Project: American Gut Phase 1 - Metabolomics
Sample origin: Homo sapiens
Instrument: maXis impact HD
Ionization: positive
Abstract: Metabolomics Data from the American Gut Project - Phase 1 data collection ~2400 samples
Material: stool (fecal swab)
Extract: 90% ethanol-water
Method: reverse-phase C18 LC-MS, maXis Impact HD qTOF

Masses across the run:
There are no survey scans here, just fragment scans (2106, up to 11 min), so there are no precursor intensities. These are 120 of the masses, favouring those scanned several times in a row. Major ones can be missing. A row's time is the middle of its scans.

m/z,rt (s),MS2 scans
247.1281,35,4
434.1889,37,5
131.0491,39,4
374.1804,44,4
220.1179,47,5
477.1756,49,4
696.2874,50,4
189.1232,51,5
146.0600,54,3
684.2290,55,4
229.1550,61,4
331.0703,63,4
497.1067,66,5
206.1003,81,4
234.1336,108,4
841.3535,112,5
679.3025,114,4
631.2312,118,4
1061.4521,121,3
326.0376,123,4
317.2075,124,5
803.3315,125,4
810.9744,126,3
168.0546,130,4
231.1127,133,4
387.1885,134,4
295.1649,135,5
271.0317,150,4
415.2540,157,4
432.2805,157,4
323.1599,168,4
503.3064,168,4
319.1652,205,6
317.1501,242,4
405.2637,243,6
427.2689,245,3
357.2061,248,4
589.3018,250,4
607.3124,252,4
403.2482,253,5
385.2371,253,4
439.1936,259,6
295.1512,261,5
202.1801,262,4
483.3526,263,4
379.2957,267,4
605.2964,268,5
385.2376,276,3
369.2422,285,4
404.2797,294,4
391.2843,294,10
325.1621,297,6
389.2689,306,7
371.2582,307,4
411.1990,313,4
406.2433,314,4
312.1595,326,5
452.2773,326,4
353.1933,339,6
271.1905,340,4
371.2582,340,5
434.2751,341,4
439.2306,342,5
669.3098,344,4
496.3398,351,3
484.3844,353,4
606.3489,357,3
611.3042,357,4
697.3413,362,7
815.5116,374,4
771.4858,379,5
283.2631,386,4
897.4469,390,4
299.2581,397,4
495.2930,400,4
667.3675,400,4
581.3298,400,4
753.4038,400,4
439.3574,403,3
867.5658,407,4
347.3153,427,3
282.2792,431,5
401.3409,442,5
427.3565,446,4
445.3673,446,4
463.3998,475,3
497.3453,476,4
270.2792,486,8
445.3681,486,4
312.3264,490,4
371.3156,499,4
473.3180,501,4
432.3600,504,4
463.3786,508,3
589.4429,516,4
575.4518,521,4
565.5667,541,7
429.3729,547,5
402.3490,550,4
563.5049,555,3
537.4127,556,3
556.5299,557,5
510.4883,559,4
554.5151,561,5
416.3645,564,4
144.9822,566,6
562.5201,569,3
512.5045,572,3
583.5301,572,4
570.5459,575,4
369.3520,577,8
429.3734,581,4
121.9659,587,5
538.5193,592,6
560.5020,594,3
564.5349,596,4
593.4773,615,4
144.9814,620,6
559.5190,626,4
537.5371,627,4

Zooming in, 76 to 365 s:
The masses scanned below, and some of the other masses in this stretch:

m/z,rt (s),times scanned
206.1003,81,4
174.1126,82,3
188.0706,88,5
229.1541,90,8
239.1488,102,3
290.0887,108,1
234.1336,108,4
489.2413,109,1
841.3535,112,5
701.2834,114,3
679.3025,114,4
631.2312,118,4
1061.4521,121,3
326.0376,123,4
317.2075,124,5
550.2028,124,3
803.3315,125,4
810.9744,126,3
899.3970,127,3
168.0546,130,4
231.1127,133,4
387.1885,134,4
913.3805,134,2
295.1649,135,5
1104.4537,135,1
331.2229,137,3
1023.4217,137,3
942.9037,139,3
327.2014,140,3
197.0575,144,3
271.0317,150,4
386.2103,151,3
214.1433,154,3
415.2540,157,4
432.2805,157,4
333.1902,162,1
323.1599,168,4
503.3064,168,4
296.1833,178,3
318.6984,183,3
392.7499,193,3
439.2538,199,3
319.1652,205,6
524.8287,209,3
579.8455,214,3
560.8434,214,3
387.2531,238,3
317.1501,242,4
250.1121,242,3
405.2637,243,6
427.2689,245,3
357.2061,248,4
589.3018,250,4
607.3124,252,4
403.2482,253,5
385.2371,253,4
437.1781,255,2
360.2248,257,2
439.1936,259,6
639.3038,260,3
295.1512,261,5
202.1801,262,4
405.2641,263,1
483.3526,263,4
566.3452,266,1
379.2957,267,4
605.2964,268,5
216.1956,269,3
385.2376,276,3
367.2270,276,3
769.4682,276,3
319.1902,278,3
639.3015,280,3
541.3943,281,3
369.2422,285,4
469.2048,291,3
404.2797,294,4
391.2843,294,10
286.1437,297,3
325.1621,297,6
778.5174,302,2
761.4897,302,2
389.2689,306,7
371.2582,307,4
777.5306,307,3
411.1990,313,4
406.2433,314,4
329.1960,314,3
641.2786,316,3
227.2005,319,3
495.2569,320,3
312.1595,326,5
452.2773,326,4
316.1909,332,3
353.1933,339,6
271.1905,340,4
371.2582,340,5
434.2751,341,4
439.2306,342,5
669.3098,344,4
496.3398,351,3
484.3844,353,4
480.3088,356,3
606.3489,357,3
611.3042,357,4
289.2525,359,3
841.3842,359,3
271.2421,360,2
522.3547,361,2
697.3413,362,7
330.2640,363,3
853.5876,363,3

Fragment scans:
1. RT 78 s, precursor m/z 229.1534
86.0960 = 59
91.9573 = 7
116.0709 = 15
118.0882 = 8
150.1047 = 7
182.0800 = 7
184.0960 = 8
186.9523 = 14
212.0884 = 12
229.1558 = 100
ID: Neutral losses: C2H7N to 184.0960. Fragments with one fitting formula: 116.0709 C5H10NO2+, 86.0960 C5H12N+. Commonly read as 86.0960 (leucine or isoleucine immonium), though other structures fit. No confident formula. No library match.

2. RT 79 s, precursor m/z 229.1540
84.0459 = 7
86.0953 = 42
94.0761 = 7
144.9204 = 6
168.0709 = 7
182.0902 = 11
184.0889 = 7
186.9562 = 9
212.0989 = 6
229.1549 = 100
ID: Ion formula C11H21N2O3+; adduct and structure open. This scan alone may not settle the call.

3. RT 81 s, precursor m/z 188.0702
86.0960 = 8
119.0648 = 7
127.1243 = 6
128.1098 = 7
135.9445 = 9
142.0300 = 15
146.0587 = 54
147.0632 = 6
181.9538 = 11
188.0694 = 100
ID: Best ion formula, uncertain: C11H10NO2+.

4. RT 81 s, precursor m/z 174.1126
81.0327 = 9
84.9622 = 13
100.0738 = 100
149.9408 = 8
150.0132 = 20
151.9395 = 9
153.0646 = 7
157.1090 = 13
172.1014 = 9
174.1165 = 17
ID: C8H16NO3+; most likely C8H15NO3 as [M+H]+. No structure assigned. Much of the strong signal is not assigned to this ion.

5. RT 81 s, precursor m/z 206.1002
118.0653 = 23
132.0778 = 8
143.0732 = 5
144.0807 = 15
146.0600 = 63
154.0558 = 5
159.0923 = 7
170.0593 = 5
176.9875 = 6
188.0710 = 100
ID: Fragments with one fitting formula: 144.0807 C10H10N+, 118.0653 C8H8N+. No confident formula. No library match.

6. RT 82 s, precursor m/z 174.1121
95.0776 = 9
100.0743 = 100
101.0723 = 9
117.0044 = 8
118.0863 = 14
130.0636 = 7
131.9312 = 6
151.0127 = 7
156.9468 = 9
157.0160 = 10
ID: Ion formula C8H16NO3+; adduct and structure open. This scan alone may not settle the call.

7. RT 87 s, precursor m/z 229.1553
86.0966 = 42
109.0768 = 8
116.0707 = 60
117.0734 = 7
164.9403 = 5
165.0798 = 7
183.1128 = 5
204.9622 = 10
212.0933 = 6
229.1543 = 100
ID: C11H21N2O3+; most likely C11H20N2O3 as [M+H]+. No structure assigned. Confidence 0.79. Class: Carboxylic acids and derivatives.
Possible structures for C11H20N2O3 [M+H]+ (probability):
- H-Ile-Pro-OH, CCC(C)C(N)C(=O)N1CCCC1C(=O)O: 0.16
- Leucylproline, CC(C)CC(N)C(=O)N1CCCC1C(=O)O: 0.09
- something else: 0.75
Peak formulas, by exact mass:
- 86.0966: C5H12N+
- 109.0768: C6H9N2+
- 116.0707: C5H10NO2+
- 183.1128: C9H15N2O2+ (C2H6O lost)
- 229.1543: precursor

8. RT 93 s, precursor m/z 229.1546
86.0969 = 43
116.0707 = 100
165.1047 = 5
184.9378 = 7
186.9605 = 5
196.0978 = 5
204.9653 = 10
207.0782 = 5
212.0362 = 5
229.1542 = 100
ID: C11H21N2O3+; most likely C11H20N2O3 as [M+H]+. No structure assigned. Confidence 0.87. Class: Carboxylic acids and derivatives. This scan alone may not settle the call.
Possible structures for C11H20N2O3 [M+H]+ (probability):
- H-Ile-Pro-OH, CCC(C)C(N)C(=O)N1CCCC1C(=O)O: 0.06
- Leucylproline, CC(C)CC(N)C(=O)N1CCCC1C(=O)O: 0.05
- something else: 0.89
Peak formulas, by exact mass:
- 86.0969: C5H12N+
- 116.0707: C5H10NO2+
- 229.1542: precursor

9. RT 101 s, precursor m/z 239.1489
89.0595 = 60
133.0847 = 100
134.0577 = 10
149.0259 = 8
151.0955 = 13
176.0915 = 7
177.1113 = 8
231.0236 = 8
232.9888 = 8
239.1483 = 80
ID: Best ion formula, uncertain: C10H23O6+.

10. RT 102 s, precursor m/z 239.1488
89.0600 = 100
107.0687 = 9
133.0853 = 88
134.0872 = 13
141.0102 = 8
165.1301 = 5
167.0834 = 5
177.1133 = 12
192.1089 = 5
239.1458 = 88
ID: Fragments with one fitting formula: 133.0853 C6H13O3+, 89.0600 C4H9O2+. Commonly read as 133.0853 (polyethylene glycol unit), 89.0600 (polyethylene glycol unit), though other structures fit. Candidate ion formulas, none certain: C10H23O6+ 0.37. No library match.

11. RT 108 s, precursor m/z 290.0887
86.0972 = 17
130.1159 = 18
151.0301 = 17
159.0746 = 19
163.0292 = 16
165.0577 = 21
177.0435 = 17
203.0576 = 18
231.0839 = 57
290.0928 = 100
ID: No confident formula. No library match.

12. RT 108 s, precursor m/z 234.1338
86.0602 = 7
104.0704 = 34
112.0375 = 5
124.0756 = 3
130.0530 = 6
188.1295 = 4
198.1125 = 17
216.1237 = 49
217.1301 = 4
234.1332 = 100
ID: [M+H]+ of C10H19NO5; a weak lead is Hopantenic acid, CC(C)(CO)C(O)C(=O)NCCCC(=O)O or something close to it. Confidence 0.63.
Possible structures for C10H19NO5 [M+H]+ (probability):
- Hopantenic acid, CC(C)(CO)C(O)C(=O)NCCCC(=O)O: 0.34
- CC(CNC(=O)C(O)C(C)(C)CO)C(=O)O: 0.29
- CC(CC(=O)O)NC(=O)C(O)C(C)(C)CO: 0.03
- something else: 0.34
Peak formulas, by exact mass:
- 86.0602: C4H8NO+
- 104.0704: C4H10NO2+
- 124.0756: C7H10NO+
- 198.1125: C10H16NO3+ (2 H2O lost)
- 216.1237: C10H18NO4+ (H2O lost)
- 234.1332: precursor

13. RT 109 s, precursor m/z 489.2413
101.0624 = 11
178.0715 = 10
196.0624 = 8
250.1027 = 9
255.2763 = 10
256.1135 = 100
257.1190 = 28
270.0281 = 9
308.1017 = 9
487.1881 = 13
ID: Appears at about the same time as scan 12, and the two masses fit one molecule, C10H19NO5, as [M+H]+ there and [2M+Na]+ here. So this ion is probably C20H38N2NaO10+.

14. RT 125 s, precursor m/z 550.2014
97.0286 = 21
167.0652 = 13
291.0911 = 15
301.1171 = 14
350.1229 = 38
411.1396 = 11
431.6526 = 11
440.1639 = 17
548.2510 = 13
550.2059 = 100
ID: Fragments with one fitting formula: 97.0286 C5H5O2+. No confident formula. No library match.

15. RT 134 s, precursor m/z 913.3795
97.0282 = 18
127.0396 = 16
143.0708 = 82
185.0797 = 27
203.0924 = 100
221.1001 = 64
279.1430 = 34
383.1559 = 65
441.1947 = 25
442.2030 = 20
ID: Fragments with one fitting formula: 97.0282 C5H5O2+. No confident formula. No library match.

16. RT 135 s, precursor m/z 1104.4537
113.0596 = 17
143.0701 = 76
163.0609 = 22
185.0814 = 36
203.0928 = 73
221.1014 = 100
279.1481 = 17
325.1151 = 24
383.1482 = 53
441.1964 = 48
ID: Fragments with one fitting formula: 143.0701 C7H11O3+, 113.0596 C6H9O2+. No confident formula. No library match.

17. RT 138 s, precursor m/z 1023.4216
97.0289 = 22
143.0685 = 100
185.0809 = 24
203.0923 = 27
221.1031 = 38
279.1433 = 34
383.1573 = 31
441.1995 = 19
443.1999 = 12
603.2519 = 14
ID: No confident formula. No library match.

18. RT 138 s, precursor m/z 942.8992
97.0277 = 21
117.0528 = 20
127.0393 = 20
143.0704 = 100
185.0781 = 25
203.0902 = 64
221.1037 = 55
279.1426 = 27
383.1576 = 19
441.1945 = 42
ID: Fragments with one fitting formula: 143.0704 C7H11O3+, 127.0393 C6H7O3+. No confident formula. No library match.

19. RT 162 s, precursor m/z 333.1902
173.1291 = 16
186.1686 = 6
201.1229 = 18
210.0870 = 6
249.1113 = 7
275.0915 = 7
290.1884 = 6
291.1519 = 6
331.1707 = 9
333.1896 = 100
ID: No confident formula. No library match.

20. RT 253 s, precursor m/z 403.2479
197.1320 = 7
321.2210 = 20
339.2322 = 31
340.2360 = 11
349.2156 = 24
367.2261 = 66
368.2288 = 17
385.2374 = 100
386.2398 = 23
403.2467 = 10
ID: Neutral formula C24H34O5 ([M+H]+); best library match Dehydrocholic acid, SMILES CC(CCC(=O)O)C1CCC2C3C(=O)CC4CC(=O)CCC4(C)C3CC(=O)C12C.
Peak formulas, by exact mass:
- 197.1320: C15H17+
- 321.2210: C23H29O+
- 339.2322: C23H31O2+ (CH2O2 + H2O lost)
- 349.2156: C24H29O2+ (3 H2O lost)
- 367.2261: C24H31O3+ (2 H2O lost)
- 385.2374: C24H33O4+ (H2O lost)
- 403.2467: precursor

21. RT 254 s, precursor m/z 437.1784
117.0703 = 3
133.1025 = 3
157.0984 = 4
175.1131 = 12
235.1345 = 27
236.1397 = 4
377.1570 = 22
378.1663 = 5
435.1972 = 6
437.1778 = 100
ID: Best ion formula, uncertain: C20H30NaO9+.

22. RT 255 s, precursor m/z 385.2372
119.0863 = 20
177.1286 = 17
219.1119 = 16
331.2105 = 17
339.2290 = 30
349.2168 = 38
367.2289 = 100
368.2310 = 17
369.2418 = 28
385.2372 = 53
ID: Appears at about the same time as scan 20, and the two masses fit one molecule, C24H34O5, as [M+H]+ there and [M+H-H2O]+ here. The ion is then C24H33O4+.

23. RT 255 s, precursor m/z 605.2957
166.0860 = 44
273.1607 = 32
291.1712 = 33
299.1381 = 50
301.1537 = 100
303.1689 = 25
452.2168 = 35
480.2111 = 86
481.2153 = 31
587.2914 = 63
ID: Best ion formula, uncertain: C33H41N4O7+. This scan alone may not settle the call. Confidence 0.80.
Peak formulas, by exact mass:
- 166.0860: C9H12NO2+
- 299.1381: C17H19N2O3+
- 301.1537: C17H21N2O3+
- 303.1689: C17H23N2O3+
- 452.2168: C25H30N3O5+
- 480.2111: C26H30N3O6+

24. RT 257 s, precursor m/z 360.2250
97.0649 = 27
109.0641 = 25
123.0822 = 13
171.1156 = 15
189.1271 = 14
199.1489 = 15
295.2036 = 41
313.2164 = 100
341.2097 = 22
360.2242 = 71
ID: Fragments with one fitting formula: 97.0649 C6H9O+. No confident formula. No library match.

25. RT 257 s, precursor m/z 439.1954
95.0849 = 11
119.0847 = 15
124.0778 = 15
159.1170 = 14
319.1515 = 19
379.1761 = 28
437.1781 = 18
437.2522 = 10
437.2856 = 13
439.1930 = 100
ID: Best ion formula, uncertain: C20H32NaO9+. This scan alone may not settle the call.

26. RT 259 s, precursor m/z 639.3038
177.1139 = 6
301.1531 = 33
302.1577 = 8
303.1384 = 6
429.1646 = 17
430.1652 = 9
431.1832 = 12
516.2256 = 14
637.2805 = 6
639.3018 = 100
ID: No confident formula. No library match.

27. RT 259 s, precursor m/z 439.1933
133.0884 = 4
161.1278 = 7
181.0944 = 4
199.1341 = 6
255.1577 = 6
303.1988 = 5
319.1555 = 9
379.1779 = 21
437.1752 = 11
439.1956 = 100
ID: Best ion formula, uncertain: C20H32NaO9+. This scan alone may not settle the call.

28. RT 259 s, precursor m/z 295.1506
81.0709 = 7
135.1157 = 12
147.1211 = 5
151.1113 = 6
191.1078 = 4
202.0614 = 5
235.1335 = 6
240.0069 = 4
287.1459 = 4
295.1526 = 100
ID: Best ion formula, uncertain: C14H24NaO5+. This scan alone may not settle the call.

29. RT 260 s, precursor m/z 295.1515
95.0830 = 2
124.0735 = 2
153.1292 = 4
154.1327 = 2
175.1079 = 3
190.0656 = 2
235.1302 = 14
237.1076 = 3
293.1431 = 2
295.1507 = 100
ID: Best ion formula, uncertain: C14H24NaO5+.

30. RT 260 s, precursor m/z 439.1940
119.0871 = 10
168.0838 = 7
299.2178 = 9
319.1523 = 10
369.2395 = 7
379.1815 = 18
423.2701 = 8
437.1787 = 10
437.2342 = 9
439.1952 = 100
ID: Best ion formula, uncertain: C20H32NaO9+. This scan alone may not settle the call.

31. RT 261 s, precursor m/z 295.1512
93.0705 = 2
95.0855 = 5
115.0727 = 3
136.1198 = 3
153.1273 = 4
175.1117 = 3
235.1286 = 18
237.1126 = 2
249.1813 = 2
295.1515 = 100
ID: Best ion formula, uncertain: C14H24NaO5+. This scan alone may not settle the call.

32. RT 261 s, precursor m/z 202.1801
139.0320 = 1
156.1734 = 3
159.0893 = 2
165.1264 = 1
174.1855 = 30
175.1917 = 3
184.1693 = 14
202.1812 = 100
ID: C11H24NO2+; most likely C11H23NO2 as [M+H]+. No structure assigned. This scan alone may not settle the call. Confidence 0.88.
Peak formulas, by exact mass:
- 174.1855: C10H24NO+ (CO lost)
- 184.1693: C11H22NO+ (H2O lost)
- 202.1812: precursor

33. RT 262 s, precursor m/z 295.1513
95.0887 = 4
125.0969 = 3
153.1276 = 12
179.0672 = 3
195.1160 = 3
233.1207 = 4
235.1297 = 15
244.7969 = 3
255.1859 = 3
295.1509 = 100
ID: Best ion formula, uncertain: C14H24NaO5+.

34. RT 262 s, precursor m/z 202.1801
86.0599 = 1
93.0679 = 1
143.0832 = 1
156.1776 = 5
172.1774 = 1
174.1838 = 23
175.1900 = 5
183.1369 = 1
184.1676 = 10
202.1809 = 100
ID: Ion formula C11H24NO2+; adduct and structure open. This scan alone may not settle the call.

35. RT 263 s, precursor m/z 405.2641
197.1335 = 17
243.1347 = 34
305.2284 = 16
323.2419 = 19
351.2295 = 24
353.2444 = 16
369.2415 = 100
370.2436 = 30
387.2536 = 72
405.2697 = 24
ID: Ion formula C24H37O5+; adduct and structure open. This scan alone may not settle the call.

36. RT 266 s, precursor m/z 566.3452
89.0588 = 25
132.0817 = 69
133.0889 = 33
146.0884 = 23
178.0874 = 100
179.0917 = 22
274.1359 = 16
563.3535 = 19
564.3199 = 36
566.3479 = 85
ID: No confident formula. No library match.

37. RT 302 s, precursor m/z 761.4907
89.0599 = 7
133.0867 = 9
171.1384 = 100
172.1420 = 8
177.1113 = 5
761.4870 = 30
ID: [M+H]+ of C36H72O16; best candidate, uncertain: CCCCCCCC(=O)OCCOCCOCCOCCOCCOCCOCCOCCOCCOCCOCCOCCOCCOCCO. Confidence 0.67. Class: Fatty Acyls.
Possible structures for C36H72O16 [M+H]+ (probability):
- CCCCCCCC(=O)OCCOCCOCCOCCOCCOCCOCCOCCOCCOCCOCCOCCOCCOCCO: 0.67
- CCCCC(CC)C(=O)OCCOCCOCCOCCOCCOCCOCCOCCOCCOCCOCCOCCOCCOCCO: 0.06
- something else: 0.27
Peak formulas, by exact mass:
- 89.0599: C4H9O2+
- 133.0867: C6H13O3+
- 171.1384: C10H19O2+
- 177.1113: C8H17O4+
- 761.4870: precursor

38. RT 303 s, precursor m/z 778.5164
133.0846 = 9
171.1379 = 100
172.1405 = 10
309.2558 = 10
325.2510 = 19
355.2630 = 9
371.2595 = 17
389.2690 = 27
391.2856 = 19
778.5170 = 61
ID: Elutes with scan 37, and together they fit one molecule, C36H72O16, as [M+H]+ there and [M+NH4]+ here. [M+NH4]+ of C36H72O16; best candidate, uncertain: CCCCCCCC(=O)OCCOCCOCCOCCOCCOCCOCCOCCOCCOCCOCCOCCOCCOCCO. Confidence 0.67. Class: Fatty Acyls. This scan alone may not settle the call.
Possible structures for C36H72O16 [M+NH4]+ (probability):
- CCCCCCCC(=O)OCCOCCOCCOCCOCCOCCOCCOCCOCCOCCOCCOCCOCCOCCO: 0.67
- CCCCC(CC)C(=O)OCCOCCOCCOCCOCCOCCOCCOCCOCCOCCOCCOCCOCCOCCO: 0.03
- something else: 0.30
Peak formulas, by exact mass:
- 171.1379: C10H19O2+
- 325.2510: C23H33O+
- 355.2630: C24H35O2+
- 371.2595: C27H33N+•
- 389.2690: C24H37O4+
- 391.2856: C27H37NO+•
- 778.5170: precursor

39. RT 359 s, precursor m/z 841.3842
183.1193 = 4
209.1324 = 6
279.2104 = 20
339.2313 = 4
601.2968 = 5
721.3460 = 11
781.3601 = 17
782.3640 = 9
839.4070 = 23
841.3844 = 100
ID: Best ion formula, uncertain: C39H62NaO18+. This ion alone may not settle the call. Confidence 0.74.
Peak formulas, by exact mass:
- 209.1324: C16H17+
- 279.2104: C21H27+
- 339.2313: C23H31O2+
- 601.2968: C31H46NaO10+
- 781.3601: C37H58NaO16+ (C2H4O2 lost)
- 841.3844: precursor

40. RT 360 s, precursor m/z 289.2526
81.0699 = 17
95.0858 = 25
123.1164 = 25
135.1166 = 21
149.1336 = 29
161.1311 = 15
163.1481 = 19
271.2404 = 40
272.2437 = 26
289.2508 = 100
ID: Ion formula C20H33O+; adduct and structure open.

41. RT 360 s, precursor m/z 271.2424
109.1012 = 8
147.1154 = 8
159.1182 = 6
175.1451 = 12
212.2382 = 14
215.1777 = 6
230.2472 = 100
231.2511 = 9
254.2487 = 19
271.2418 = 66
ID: Ion formula C20H31+; adduct and structure open. This scan alone may not settle the call. Much of the strong signal is not assigned to this ion.

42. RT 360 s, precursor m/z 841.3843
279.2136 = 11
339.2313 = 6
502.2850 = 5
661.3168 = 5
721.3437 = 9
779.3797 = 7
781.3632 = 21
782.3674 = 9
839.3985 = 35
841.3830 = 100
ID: Best ion formula, uncertain: C39H62NaO18+. This ion alone may not settle the call. Confidence 0.68.
Peak formulas, by exact mass:
- 339.2313: C23H31O2+
- 661.3168: C33H50NaO12+
- 721.3437: C37H53O14+
- 779.3797: C38H60NaO15+ (CH2O3 lost)
- 841.3830: precursor

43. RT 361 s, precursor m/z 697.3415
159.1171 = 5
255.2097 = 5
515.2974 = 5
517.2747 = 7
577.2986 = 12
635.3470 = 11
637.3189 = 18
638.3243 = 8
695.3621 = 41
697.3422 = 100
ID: Best ion formula, uncertain: C33H54NaO14+. This scan alone may not settle the call. Confidence 0.76.
Peak formulas, by exact mass:
- 159.1171: C12H15+
- 255.2097: C19H27+
- 515.2974: C28H44NaO7+
- 517.2747: C27H42NaO8+
- 637.3189: C31H50NaO12+ (C2H4O2 lost)
- 697.3422: precursor

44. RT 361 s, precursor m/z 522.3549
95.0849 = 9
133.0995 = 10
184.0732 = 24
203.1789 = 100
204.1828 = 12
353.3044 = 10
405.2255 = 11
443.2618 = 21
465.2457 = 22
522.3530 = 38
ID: Ion formula C26H53NO7P+; adduct and structure open. Confidence 0.98. Class: Glycerophospholipids. This scan alone may not settle the call.
Peak formulas, by exact mass:
- 95.0849: C7H11+
- 184.0732: C5H15NO4P+
- 203.1789: C15H23+
- 353.3044: C22H41O3+
- 522.3530: precursor

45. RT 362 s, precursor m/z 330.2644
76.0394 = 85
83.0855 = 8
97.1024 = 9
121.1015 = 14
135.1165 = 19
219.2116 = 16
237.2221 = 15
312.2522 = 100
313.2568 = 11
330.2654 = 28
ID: Likely 3-hydroxyhexadecanoyl glycine, CCCCCCCCCCCCCC(O)CC(=O)NCC(=O)O or a close isomer (C18H35NO4, [M+H]+). Confidence 0.79. Class: Carboxylic acids and derivatives.
Peak formulas, by exact mass:
- 76.0394: C2H6NO2+
- 83.0855: C6H11+
- 121.1015: C9H13+
- 135.1165: C10H15+
- 312.2522: C18H34NO3+ (H2O lost)
- 330.2654: precursor

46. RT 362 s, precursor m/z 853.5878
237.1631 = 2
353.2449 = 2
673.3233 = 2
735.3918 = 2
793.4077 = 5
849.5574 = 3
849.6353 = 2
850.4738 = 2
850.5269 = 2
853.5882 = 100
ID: Best ion formula, uncertain: C42H86NaO15+. This ion alone may not settle the call.

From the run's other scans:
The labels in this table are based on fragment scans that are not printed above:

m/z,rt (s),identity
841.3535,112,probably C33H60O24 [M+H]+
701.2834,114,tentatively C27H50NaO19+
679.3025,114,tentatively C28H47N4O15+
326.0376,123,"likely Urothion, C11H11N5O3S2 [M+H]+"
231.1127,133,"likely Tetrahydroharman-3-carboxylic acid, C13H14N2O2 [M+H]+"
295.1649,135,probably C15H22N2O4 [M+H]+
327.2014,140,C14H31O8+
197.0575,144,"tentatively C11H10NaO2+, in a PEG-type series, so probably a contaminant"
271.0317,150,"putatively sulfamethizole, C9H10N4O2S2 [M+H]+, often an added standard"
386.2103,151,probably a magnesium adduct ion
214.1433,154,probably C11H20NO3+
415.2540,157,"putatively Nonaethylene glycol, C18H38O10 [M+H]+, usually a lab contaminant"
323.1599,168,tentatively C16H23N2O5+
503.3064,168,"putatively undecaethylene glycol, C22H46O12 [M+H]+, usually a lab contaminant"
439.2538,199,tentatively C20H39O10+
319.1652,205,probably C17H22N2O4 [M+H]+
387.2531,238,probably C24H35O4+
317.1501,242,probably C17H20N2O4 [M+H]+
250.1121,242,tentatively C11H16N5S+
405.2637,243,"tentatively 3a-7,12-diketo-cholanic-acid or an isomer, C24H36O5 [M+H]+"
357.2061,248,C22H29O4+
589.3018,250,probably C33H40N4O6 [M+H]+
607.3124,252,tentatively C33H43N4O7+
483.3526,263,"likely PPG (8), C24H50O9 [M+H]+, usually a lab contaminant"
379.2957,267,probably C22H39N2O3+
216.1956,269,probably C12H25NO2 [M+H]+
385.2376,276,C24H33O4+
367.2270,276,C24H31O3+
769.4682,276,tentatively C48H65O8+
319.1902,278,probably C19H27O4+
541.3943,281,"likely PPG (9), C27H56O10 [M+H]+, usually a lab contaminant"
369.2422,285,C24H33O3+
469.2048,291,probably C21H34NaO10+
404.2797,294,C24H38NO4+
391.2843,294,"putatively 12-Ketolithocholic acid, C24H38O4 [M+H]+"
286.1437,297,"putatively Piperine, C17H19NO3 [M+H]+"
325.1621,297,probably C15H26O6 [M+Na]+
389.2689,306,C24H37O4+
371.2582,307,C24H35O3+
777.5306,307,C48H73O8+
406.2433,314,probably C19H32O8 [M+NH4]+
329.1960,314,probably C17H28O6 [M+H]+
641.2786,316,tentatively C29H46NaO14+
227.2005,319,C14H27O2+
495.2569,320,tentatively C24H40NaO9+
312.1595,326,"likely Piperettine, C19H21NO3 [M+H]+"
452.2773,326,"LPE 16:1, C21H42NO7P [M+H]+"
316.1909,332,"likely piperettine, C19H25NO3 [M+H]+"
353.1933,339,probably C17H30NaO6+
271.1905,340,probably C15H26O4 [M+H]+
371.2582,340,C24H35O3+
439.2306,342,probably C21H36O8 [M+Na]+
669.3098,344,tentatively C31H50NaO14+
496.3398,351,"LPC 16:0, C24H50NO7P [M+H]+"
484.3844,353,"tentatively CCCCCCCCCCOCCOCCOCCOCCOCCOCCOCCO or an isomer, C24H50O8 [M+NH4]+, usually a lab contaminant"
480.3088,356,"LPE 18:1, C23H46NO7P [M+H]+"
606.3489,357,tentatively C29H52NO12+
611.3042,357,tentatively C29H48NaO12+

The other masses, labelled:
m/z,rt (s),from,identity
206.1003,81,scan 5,unlabelled
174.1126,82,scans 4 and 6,probably C8H15NO3 [M+H]+ (the spectrum may be mixed)
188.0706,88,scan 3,tentatively C11H10NO2+
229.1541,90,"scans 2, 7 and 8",probably C11H20N2O3 [M+H]+
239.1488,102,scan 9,tentatively C10H23O6+
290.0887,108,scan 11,unlabelled
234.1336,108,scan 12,"tentatively Hopantenic acid or an isomer, C10H19NO5 [M+H]+"
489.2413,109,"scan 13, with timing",probably [2M+Na]+ of the molecule that gives 234.1336 (tentatively Hopantenic acid or an isomer)
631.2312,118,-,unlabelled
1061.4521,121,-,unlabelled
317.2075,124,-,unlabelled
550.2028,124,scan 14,unlabelled
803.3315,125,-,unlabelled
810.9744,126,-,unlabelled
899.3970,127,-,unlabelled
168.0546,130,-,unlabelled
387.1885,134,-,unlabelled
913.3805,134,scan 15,unlabelled
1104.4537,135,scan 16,unlabelled
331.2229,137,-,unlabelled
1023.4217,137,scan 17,unlabelled
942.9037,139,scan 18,unlabelled
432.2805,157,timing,"probably [M+NH4]+ of the molecule that gives 415.2540 (putatively Nonaethylene glycol), usually a lab contaminant"
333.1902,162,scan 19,unlabelled
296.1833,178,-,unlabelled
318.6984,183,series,"probably an ethoxylated polymer, one of a series 44.026 Da apart in neutral mass"
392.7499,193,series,"probably an ethoxylated polymer, one of a series 44.026 Da apart in neutral mass"
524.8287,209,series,"probably an ethoxylated polymer, one of a series 44.026 Da apart in neutral mass"
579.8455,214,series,"probably an ethoxylated polymer, one of a series 44.026 Da apart in neutral mass"
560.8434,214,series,"probably an ethoxylated polymer, one of a series 44.026 Da apart in neutral mass"
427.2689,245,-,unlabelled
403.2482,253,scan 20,"putatively Dehydrocholic acid, C24H34O5 [M+H]+"
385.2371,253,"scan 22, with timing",probably [M+H-H2O]+ of the molecule that gives 403.2482 (putatively Dehydrocholic acid)
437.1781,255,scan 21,tentatively C20H30NaO9+
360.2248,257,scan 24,unlabelled
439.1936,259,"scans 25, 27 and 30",tentatively C20H32NaO9+
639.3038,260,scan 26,unlabelled
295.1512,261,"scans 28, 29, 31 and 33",tentatively C14H24NaO5+
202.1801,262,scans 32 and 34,probably C11H23NO2 [M+H]+
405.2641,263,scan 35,probably C24H37O5+
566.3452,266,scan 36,unlabelled
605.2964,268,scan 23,tentatively C33H41N4O7+
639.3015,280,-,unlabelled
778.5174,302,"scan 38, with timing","probably [M+NH4]+ of the molecule that gives 761.4897 (C36H72O16), usually a lab contaminant"
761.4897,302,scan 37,"tentatively CCCCCCCC(=O)OCCOCCOCCOCCOCCOCCOCCOCCOCCOCCOCCOCCOCCOCCO, C36H72O16 [M+H]+, usually a lab contaminant"
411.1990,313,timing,probably [M+Na]+ of the molecule that gives 406.2433 (C19H32O8)
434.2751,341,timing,probably [M+NH4]+ of the molecule that gives 439.2306 (C21H36O8)
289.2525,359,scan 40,probably C20H33O+
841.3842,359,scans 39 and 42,tentatively C39H62NaO18+
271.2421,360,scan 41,probably C20H31+ (the spectrum may be mixed)
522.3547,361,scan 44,probably C26H53NO7P+
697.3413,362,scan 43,tentatively C33H54NaO14+
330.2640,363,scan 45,"likely 3-hydroxyhexadecanoyl glycine or an isomer, C18H35NO4 [M+H]+"
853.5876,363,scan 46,tentatively C42H86NaO15+

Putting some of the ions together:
- At 108 s, 2 masses probably come from one molecule, tentatively Hopantenic acid or an isomer (C10H19NO5): 234.1336 [M+H]+ and 489.2413 [2M+Na]+.
- At 157 s, 2 masses probably come from one molecule, putatively Nonaethylene glycol (C18H38O10), usually a lab contaminant: 415.2540 [M+H]+ and 432.2805 [M+NH4]+.
- At 253 s, 2 masses probably come from one molecule, putatively Dehydrocholic acid (C24H34O5): 403.2482 [M+H]+ and 385.2371 [M+H-H2O]+.
- At 302 s, 2 masses probably come from one molecule, tentatively CCCCCCCC(=O)OCCOCCOCCOCCOCCOCCOCCOCCOCCOCCOCCOCCOCCOCCO (C36H72O16), usually a lab contaminant: 761.4897 [M+H]+ and 778.5174 [M+NH4]+.
- At 314 s, 2 masses probably come from one molecule, C19H32O8: 406.2433 [M+NH4]+ and 411.1990 [M+Na]+.
- At 342 s, 2 masses probably come from one molecule, C21H36O8: 439.2306 [M+Na]+ and 434.2751 [M+NH4]+.